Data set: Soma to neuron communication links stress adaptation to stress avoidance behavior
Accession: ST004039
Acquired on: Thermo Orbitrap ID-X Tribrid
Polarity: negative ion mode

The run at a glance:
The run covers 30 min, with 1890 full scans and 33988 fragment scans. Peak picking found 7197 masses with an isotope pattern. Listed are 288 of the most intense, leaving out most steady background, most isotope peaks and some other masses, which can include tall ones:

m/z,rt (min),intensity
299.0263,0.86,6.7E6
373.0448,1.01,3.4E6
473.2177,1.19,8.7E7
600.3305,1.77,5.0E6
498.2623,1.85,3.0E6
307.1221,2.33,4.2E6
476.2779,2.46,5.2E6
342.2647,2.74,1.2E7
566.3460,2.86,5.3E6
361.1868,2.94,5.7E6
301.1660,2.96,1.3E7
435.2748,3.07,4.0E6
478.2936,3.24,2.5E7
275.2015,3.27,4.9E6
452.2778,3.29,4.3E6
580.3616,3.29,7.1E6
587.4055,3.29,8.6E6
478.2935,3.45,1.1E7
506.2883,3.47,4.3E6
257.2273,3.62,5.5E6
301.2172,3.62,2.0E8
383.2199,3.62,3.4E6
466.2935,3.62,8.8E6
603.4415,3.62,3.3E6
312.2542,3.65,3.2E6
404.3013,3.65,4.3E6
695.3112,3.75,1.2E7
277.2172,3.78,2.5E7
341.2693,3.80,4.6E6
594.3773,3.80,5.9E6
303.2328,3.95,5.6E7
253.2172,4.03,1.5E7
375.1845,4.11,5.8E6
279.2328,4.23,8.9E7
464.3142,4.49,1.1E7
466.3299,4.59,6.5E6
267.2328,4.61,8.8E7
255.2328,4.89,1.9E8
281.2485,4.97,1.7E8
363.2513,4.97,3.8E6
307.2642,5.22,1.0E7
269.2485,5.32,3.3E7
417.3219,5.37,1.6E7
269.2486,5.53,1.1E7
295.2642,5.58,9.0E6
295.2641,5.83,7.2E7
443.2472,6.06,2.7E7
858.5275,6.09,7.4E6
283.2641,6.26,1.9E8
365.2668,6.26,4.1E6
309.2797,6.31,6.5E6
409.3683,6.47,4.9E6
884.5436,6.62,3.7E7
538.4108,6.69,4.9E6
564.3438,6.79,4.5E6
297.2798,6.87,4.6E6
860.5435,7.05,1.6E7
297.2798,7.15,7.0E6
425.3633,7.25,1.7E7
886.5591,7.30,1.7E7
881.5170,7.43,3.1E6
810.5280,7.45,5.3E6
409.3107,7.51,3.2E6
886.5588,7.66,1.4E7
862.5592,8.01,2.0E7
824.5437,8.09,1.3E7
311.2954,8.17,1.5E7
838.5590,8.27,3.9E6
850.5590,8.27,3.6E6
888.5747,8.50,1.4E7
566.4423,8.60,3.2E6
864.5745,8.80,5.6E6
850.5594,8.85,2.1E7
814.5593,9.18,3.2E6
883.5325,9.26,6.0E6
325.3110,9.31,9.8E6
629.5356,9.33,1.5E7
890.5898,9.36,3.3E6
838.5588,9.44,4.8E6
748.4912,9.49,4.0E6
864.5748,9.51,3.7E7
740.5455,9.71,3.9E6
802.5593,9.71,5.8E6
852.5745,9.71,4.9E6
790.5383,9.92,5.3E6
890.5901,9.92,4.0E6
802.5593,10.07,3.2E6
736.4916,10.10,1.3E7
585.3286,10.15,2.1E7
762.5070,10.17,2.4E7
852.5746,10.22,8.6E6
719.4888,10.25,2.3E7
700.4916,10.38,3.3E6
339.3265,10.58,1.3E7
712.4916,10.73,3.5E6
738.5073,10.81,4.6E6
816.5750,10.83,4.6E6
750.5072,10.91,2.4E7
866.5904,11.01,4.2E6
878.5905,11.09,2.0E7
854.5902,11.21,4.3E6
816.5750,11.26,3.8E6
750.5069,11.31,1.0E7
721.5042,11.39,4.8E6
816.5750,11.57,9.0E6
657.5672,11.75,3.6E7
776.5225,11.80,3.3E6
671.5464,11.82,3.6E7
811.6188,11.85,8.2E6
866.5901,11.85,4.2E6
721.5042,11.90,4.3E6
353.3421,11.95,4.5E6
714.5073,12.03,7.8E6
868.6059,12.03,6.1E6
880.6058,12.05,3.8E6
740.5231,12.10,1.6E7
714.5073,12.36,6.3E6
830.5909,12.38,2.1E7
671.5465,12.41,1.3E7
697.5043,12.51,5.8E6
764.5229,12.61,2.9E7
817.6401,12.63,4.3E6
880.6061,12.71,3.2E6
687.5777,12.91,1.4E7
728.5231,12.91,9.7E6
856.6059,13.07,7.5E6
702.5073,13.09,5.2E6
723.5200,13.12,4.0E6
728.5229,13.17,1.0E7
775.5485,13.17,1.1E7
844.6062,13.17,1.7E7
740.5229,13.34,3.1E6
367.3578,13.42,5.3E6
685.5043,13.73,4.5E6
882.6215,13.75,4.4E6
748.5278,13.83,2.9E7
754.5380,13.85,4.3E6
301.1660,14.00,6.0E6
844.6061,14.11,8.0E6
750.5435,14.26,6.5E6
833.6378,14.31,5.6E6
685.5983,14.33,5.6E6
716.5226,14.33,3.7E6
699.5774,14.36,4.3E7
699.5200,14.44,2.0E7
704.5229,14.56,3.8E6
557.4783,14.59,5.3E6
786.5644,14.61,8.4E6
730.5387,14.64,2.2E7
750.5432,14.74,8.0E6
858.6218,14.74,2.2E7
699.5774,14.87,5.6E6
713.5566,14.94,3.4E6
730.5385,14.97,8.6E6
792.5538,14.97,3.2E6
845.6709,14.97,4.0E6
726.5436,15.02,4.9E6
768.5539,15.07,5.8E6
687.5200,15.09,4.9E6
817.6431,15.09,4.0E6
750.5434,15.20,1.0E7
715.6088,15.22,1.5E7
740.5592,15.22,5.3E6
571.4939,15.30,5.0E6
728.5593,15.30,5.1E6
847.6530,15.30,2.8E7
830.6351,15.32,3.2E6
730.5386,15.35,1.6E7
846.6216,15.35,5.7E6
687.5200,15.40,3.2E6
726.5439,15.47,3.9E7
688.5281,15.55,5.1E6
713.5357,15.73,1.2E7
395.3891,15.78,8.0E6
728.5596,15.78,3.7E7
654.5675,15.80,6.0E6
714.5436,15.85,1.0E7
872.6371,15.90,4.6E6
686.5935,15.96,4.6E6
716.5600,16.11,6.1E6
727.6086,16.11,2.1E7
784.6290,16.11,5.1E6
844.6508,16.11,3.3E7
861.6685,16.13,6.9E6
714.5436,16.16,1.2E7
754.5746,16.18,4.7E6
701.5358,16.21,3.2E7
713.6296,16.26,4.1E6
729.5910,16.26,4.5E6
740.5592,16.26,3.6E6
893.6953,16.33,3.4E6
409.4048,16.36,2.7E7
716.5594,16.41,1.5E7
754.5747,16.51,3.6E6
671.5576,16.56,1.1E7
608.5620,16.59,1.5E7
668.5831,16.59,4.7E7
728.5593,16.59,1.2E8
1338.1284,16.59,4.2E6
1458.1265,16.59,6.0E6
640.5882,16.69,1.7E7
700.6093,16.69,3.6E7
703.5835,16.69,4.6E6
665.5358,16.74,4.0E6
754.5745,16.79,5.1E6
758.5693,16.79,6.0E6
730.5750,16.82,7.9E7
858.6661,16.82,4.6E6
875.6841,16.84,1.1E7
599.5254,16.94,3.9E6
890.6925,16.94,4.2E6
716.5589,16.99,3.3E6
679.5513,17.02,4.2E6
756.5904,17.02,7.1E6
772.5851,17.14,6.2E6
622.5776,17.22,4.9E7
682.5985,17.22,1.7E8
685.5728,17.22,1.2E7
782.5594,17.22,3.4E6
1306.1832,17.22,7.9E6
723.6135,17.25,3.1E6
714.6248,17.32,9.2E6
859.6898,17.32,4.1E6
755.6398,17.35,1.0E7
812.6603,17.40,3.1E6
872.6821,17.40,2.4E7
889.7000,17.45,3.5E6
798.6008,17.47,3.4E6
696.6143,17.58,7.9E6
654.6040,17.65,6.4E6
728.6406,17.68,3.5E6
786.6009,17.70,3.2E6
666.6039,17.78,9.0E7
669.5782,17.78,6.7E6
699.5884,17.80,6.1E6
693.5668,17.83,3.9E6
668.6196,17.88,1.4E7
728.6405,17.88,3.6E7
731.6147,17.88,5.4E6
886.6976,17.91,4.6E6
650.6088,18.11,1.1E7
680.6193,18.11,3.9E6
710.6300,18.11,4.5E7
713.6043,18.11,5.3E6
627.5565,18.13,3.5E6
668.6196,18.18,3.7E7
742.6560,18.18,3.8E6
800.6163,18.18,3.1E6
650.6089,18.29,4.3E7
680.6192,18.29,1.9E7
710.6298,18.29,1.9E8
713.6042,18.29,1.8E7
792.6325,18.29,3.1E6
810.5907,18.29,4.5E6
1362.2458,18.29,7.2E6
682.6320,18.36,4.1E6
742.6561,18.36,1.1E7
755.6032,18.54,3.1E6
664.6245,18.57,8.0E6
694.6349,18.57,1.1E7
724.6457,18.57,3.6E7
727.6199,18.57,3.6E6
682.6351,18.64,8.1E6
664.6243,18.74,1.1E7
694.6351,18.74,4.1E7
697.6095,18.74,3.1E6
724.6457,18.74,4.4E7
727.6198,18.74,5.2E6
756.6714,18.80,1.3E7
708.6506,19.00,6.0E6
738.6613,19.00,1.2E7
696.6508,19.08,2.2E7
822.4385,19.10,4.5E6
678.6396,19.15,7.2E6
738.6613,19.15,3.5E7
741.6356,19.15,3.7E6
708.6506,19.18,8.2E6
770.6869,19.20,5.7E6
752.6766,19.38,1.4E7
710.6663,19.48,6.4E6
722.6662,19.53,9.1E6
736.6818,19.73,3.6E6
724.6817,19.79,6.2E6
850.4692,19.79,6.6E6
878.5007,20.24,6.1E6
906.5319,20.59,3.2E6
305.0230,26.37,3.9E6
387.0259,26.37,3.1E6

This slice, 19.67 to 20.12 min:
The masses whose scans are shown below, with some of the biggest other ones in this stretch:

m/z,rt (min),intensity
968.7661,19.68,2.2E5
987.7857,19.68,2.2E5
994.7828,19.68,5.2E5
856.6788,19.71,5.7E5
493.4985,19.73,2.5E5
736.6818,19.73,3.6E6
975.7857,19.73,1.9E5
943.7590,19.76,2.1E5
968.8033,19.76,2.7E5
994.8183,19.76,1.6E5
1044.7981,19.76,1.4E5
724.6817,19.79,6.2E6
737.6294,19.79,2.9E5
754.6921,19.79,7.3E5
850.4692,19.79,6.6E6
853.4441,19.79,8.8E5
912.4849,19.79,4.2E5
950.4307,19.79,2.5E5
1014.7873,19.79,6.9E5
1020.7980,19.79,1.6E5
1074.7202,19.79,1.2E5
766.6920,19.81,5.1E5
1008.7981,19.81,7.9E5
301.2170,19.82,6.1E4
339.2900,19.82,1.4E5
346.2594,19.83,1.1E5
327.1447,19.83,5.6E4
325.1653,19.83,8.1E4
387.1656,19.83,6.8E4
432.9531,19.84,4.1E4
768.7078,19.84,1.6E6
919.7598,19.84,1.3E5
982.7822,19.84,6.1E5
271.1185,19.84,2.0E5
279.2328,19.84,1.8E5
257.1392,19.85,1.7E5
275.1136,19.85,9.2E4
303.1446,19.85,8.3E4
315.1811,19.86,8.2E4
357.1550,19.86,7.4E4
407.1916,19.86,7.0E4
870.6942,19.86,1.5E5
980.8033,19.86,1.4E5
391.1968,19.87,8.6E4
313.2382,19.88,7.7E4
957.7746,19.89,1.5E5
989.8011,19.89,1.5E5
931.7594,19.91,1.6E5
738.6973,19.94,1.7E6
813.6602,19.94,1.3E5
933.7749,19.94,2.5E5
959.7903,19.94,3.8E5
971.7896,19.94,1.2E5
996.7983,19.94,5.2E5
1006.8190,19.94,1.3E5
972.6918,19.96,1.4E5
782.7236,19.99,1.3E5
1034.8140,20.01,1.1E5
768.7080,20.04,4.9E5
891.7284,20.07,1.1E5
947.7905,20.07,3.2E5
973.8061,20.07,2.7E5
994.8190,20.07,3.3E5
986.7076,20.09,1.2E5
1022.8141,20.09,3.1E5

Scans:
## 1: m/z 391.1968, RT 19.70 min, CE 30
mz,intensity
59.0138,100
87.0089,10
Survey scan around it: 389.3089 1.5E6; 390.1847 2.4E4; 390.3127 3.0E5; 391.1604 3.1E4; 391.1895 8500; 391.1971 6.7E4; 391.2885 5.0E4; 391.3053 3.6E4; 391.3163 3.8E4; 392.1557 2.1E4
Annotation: Tentative composition C18H31O9-. This scan alone may not settle the call. Estimated probability 0.82. The spectrum may be mixed.
Peak assignments: 59.0138: C2H3O2- | 87.0089: C3H3O3-

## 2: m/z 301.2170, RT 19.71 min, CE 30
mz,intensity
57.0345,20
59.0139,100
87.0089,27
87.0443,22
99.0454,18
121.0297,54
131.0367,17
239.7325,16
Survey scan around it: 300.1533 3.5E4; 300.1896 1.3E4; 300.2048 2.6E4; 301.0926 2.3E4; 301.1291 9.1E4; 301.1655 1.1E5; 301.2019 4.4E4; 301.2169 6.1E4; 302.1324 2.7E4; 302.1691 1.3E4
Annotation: Likely formula C20H30O2 ([M-H]-, ion C20H29O2-). This scan alone may not settle the call. Estimated probability 0.88. The spectrum may be mixed.
Peak assignments: 57.0345: C3H5O- | 59.0139: C2H3O2- | 87.0443: C4H7O2- | 99.0454: C5H7O2- | 121.0297: C7H5O2- (loss of C13H24)

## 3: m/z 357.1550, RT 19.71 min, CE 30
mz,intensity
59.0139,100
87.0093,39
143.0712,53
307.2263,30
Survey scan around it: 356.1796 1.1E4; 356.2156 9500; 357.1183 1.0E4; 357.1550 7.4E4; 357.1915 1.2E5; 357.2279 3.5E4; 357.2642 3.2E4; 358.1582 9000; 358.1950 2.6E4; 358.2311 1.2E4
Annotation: Tentative composition C17H25O8-. Estimated probability 0.81. The spectrum may be mixed.
Peak assignments: 59.0139: C2H3O2- | 87.0093: C3H3O3- | 143.0712: C7H11O3-

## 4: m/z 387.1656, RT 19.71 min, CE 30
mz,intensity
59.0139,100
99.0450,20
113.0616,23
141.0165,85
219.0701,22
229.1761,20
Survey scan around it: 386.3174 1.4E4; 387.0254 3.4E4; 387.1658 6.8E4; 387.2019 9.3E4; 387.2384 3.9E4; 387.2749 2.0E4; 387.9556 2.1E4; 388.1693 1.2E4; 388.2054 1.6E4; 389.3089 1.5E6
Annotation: Tentative composition C18H27O9-. This scan alone may not settle the call. Estimated probability 0.88. The spectrum may be mixed.
Peak assignments: 59.0139: C2H3O2- | 99.0450: C5H7O2- | 113.0616: C6H9O2-

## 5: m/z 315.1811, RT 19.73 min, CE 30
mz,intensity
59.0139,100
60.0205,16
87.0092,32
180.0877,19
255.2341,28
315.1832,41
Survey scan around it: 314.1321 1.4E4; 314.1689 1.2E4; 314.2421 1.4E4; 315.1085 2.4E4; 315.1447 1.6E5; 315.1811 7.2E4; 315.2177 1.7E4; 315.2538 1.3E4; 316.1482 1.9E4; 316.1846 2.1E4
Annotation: Tentative composition C16H27O6-. Estimated probability 0.66. The spectrum may be mixed.
Peak assignments: 59.0139: C2H3O2- | 87.0092: C3H3O3- | 315.1832: C16H27O6- (precursor)

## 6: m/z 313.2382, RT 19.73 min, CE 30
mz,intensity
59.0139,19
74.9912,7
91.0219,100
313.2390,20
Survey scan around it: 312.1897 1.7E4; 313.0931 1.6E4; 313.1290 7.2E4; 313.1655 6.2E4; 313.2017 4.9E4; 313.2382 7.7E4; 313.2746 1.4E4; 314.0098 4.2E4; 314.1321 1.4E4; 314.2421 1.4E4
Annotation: Tentative composition C18H33O4-. This scan alone may not settle the call. Much of the strong signal is not assigned to this ion. The spectrum may be mixed.

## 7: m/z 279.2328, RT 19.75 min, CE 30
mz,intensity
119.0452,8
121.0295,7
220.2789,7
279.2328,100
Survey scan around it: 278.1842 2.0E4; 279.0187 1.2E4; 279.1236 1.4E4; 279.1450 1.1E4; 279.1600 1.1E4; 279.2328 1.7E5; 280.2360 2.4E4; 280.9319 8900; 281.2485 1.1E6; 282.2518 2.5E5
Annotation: Tentative composition C18H31O2-. Another ion of the same compound would help confirm this.

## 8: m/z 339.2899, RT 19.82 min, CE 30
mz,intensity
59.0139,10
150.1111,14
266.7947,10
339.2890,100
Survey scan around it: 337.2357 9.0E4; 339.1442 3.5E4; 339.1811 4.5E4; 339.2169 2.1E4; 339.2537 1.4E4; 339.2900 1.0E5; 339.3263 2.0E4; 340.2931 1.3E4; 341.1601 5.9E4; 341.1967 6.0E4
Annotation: Tentative composition C21H39O3-. This scan alone may not settle the call. The spectrum may be mixed.

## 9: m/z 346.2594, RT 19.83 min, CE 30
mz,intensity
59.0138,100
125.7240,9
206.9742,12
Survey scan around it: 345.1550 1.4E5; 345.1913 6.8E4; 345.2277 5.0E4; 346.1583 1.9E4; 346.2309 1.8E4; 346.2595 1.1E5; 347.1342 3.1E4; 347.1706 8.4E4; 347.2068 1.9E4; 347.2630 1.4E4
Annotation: Composition C18H36NO5-; not identified further. This scan alone may not settle the call. Estimated probability 0.95.
Peak assignments: 59.0138: C2H3O2-

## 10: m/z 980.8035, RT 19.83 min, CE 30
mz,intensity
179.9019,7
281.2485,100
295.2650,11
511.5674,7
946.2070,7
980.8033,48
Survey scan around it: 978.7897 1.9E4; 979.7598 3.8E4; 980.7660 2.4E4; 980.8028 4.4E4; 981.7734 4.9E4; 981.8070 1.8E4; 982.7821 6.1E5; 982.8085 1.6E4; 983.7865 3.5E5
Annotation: Likely formula C58H112NO8P ([M-H]-, ion C58H111NO8P-). Estimated probability 0.70.
Peak assignments: 281.2485: C18H33O2- | 295.2650: C19H35O2- | 980.8033: C58H111NO8P- (precursor)

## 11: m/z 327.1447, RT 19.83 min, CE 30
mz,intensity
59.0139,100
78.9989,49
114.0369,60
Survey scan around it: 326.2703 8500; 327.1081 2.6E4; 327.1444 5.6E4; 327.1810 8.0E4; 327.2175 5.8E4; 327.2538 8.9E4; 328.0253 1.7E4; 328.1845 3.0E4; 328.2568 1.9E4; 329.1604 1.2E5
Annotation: Composition C16H23O7-; not identified further. This scan alone may not settle the call. The spectrum may be mixed.

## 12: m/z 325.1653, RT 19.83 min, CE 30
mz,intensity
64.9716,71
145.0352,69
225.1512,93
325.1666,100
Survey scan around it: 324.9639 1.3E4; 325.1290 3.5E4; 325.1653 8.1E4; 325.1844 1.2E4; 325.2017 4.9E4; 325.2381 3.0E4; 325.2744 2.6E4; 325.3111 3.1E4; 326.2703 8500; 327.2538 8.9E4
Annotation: Tentative composition C17H25O6-. The spectrum may be mixed.

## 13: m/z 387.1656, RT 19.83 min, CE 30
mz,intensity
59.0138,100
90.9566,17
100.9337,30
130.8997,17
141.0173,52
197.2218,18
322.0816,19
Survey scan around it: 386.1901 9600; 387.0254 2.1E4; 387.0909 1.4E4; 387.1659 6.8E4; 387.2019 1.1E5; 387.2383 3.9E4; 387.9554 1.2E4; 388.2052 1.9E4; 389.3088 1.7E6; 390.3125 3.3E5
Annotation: Tentative composition C18H27O9-. This scan alone may not settle the call. Much of the strong signal is not assigned to this ion. The spectrum may be mixed.

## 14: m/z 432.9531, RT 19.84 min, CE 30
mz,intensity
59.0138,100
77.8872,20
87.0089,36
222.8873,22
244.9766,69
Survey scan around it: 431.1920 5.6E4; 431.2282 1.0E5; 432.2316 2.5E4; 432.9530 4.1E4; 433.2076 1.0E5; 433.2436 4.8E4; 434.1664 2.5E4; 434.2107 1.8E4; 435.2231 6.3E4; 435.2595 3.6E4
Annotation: Reads as inorganic or metal-containing ion. This scan alone may not settle the call. Estimated probability 0.78. The spectrum may be mixed.

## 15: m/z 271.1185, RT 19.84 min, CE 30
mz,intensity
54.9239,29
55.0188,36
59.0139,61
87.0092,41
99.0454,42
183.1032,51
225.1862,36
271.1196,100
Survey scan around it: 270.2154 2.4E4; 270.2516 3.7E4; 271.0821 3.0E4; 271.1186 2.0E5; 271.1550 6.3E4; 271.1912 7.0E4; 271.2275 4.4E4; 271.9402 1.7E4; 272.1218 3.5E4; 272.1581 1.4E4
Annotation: Tentative composition C13H19O6-. Estimated probability 0.66. The spectrum may be mixed.
Peak assignments: 55.0188: C3H3O- | 59.0139: C2H3O2- | 87.0092: C3H3O3- (loss of C10H16O3) | 99.0454: C5H7O2- (loss of C8H12O4) | 183.1032: C10H15O3- (loss of C3H4O3) | 271.1196: C13H19O6- (precursor)

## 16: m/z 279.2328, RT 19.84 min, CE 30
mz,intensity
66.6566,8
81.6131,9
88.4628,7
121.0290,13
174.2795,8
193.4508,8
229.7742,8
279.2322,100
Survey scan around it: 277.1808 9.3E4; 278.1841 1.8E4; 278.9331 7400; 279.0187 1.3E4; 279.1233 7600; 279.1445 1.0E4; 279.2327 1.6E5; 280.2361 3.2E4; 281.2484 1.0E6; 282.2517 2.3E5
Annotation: Tentative composition C18H31O2-. Another ion of the same compound would help confirm this.

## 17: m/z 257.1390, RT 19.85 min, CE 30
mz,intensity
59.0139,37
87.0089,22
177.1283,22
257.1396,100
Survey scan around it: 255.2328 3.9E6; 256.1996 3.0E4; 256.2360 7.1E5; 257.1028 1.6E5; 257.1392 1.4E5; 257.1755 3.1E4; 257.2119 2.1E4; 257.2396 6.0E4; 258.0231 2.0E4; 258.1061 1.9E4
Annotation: Likely formula C13H22O5 ([M-H]-, ion C13H21O5-). Estimated probability 0.77. The spectrum may be mixed.
Peak assignments: 59.0139: C2H3O2- (loss of C11H18O3) | 87.0089: C3H3O3- (loss of C10H18O2) | 177.1283: C12H17O- (loss of CH4O4) | 257.1396: C13H21O5- (precursor)

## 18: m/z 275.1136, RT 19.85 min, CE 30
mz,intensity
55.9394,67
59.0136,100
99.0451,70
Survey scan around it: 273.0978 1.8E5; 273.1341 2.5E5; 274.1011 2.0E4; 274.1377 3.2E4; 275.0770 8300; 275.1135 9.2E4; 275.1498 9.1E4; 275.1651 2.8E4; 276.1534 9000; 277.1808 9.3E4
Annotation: Tentative composition C12H19O7-. Estimated probability 0.85. The spectrum may be mixed.
Peak assignments: 59.0136: C2H3O2- | 99.0451: C5H7O2- (loss of C7H12O5)

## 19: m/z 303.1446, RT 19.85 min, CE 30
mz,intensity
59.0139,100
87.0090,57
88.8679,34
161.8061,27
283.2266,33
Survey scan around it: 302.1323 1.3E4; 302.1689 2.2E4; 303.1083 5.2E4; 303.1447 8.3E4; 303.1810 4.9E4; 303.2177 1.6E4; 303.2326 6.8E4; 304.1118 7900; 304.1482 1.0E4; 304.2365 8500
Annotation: Tentative composition C14H23O7-. Estimated probability 0.88. The spectrum may be mixed.
Peak assignments: 59.0139: C2H3O2- | 87.0090: C3H3O3-

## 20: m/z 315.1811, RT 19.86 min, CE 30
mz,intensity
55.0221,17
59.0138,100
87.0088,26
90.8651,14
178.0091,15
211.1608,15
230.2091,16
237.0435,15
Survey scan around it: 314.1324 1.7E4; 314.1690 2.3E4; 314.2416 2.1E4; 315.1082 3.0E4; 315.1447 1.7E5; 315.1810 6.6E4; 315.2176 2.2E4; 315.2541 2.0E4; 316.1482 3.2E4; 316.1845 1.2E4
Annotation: Composition C16H27O6-; not identified further. This scan alone may not settle the call. Estimated probability 0.97. The spectrum may be mixed.
Peak assignments: 59.0138: C2H3O2- | 87.0088: C3H3O3-

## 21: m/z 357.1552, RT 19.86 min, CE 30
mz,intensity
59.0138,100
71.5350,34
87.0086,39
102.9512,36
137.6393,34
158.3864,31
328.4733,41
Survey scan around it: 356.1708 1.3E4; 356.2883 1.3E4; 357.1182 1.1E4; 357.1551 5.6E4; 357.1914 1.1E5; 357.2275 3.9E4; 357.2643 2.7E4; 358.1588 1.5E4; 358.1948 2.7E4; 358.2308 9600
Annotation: Tentative composition C17H25O8-. Much of the strong signal is not assigned to this ion. The spectrum may be mixed.

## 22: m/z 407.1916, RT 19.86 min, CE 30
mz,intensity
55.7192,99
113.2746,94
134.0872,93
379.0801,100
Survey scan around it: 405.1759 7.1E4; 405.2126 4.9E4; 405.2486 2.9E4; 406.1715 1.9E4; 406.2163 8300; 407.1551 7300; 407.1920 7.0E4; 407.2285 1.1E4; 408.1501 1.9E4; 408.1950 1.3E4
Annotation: Tentative composition C18H31O10-. This scan alone may not settle the call. Much of the strong signal is not assigned to this ion.

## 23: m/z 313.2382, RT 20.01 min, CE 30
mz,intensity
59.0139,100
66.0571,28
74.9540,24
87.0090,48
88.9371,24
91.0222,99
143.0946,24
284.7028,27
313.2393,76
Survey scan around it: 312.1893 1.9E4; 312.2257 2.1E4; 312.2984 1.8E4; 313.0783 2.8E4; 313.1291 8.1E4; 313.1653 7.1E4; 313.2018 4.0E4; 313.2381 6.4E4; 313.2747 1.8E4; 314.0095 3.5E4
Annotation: Tentative composition C18H33O4-. This scan alone may not settle the call. The spectrum may be mixed.

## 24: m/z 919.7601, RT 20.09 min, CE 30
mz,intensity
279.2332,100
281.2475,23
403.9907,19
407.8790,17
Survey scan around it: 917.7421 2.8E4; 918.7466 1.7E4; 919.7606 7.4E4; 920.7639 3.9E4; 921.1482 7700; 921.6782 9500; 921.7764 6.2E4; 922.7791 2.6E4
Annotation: Likely formula C55H102O7 ([M+HCOO]-, ion C56H103O9-). Estimated probability 0.70.
Chance of each structure for C55H102O7 [M+HCOO]-: CCCCCC=CCC=CCCCCCCCC(=O)OCC(CO)OC(=O)CCCCCCCC(CCCCCCCCC)OC(=O)CCCCCCCCCCCCCCC: 0.09 | CCCCCC=CCC=CCCCCCCCC(=O)OCC(CO)OC(=O)CCCCCC(CCCCCCCCCCC)OC(=O)CCCCCCCCCCCCCCC: 0.05 | other: 0.86
Peak assignments: 279.2332: C18H31O2-

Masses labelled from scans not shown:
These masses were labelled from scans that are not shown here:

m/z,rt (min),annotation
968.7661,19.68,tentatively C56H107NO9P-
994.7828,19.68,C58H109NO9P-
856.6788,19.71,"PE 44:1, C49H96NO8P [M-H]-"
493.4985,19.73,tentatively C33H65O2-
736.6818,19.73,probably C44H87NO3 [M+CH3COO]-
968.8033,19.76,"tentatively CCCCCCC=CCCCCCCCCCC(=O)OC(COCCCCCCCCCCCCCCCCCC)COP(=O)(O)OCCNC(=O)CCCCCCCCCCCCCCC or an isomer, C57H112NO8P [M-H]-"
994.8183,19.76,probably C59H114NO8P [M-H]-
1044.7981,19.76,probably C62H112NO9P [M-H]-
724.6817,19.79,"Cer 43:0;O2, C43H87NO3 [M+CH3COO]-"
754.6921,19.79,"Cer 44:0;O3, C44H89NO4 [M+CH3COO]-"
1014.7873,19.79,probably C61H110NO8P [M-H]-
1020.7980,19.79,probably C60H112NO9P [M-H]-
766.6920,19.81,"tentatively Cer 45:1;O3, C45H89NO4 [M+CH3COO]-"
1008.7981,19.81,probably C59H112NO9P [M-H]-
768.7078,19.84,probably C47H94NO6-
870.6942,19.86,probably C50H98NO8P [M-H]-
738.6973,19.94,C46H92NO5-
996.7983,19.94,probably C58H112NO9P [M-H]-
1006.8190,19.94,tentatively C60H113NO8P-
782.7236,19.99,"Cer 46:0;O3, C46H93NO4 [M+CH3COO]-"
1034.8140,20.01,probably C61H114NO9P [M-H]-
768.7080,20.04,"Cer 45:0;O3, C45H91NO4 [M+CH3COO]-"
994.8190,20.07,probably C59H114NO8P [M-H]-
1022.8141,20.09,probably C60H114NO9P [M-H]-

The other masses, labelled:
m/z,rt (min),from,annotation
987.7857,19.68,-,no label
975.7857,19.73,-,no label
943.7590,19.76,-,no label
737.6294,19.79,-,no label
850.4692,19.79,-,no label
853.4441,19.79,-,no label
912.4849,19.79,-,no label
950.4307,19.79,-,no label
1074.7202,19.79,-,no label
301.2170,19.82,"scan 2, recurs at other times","probably C20H30O2 [M-H]- (the spectrum may be mixed) (perhaps background, or a peak's tail)"
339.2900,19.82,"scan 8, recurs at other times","tentatively C21H39O3- (the spectrum may be mixed) (perhaps background, or a peak's tail)"
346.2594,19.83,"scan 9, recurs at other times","probably C18H36NO5- (perhaps background, or a peak's tail)"
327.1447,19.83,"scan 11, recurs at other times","probably C16H23O7- (the spectrum may be mixed) (perhaps background, or a peak's tail)"
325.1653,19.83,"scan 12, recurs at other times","tentatively C17H25O6- (the spectrum may be mixed) (perhaps background, or a peak's tail)"
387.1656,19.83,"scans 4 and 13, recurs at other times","tentatively C18H27O9- (the spectrum may be mixed) (perhaps background, or a peak's tail)"
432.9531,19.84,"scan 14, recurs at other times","probably an inorganic or metal-containing ion (perhaps background, or a peak's tail)"
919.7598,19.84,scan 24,probably C55H102O7 [M+HCOO]-
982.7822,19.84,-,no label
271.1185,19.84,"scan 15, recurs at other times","tentatively C13H19O6- (the spectrum may be mixed) (perhaps background, or a peak's tail)"
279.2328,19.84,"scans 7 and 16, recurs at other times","tentatively C18H31O2- (perhaps background, or a peak's tail)"
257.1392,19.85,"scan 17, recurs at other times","probably C13H22O5 [M-H]- (the spectrum may be mixed) (perhaps background, or a peak's tail)"
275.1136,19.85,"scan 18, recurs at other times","tentatively C12H19O7- (the spectrum may be mixed) (perhaps background, or a peak's tail)"
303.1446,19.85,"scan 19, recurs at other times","tentatively C14H23O7- (the spectrum may be mixed) (perhaps background, or a peak's tail)"
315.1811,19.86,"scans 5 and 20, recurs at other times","tentatively C16H27O6- (the spectrum may be mixed) (perhaps background, or a peak's tail)"
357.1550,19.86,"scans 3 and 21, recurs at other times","tentatively C17H25O8- (the spectrum may be mixed) (perhaps background, or a peak's tail)"
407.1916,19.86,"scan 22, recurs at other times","tentatively C18H31O10- (the spectrum may be mixed) (perhaps background, or a peak's tail)"
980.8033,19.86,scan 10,probably C58H112NO8P [M-H]-
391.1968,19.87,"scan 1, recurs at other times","tentatively C18H31O9- (the spectrum may be mixed) (perhaps background, or a peak's tail)"
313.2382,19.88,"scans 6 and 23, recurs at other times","tentatively C18H33O4- (the spectrum may be mixed) (perhaps background, or a peak's tail)"
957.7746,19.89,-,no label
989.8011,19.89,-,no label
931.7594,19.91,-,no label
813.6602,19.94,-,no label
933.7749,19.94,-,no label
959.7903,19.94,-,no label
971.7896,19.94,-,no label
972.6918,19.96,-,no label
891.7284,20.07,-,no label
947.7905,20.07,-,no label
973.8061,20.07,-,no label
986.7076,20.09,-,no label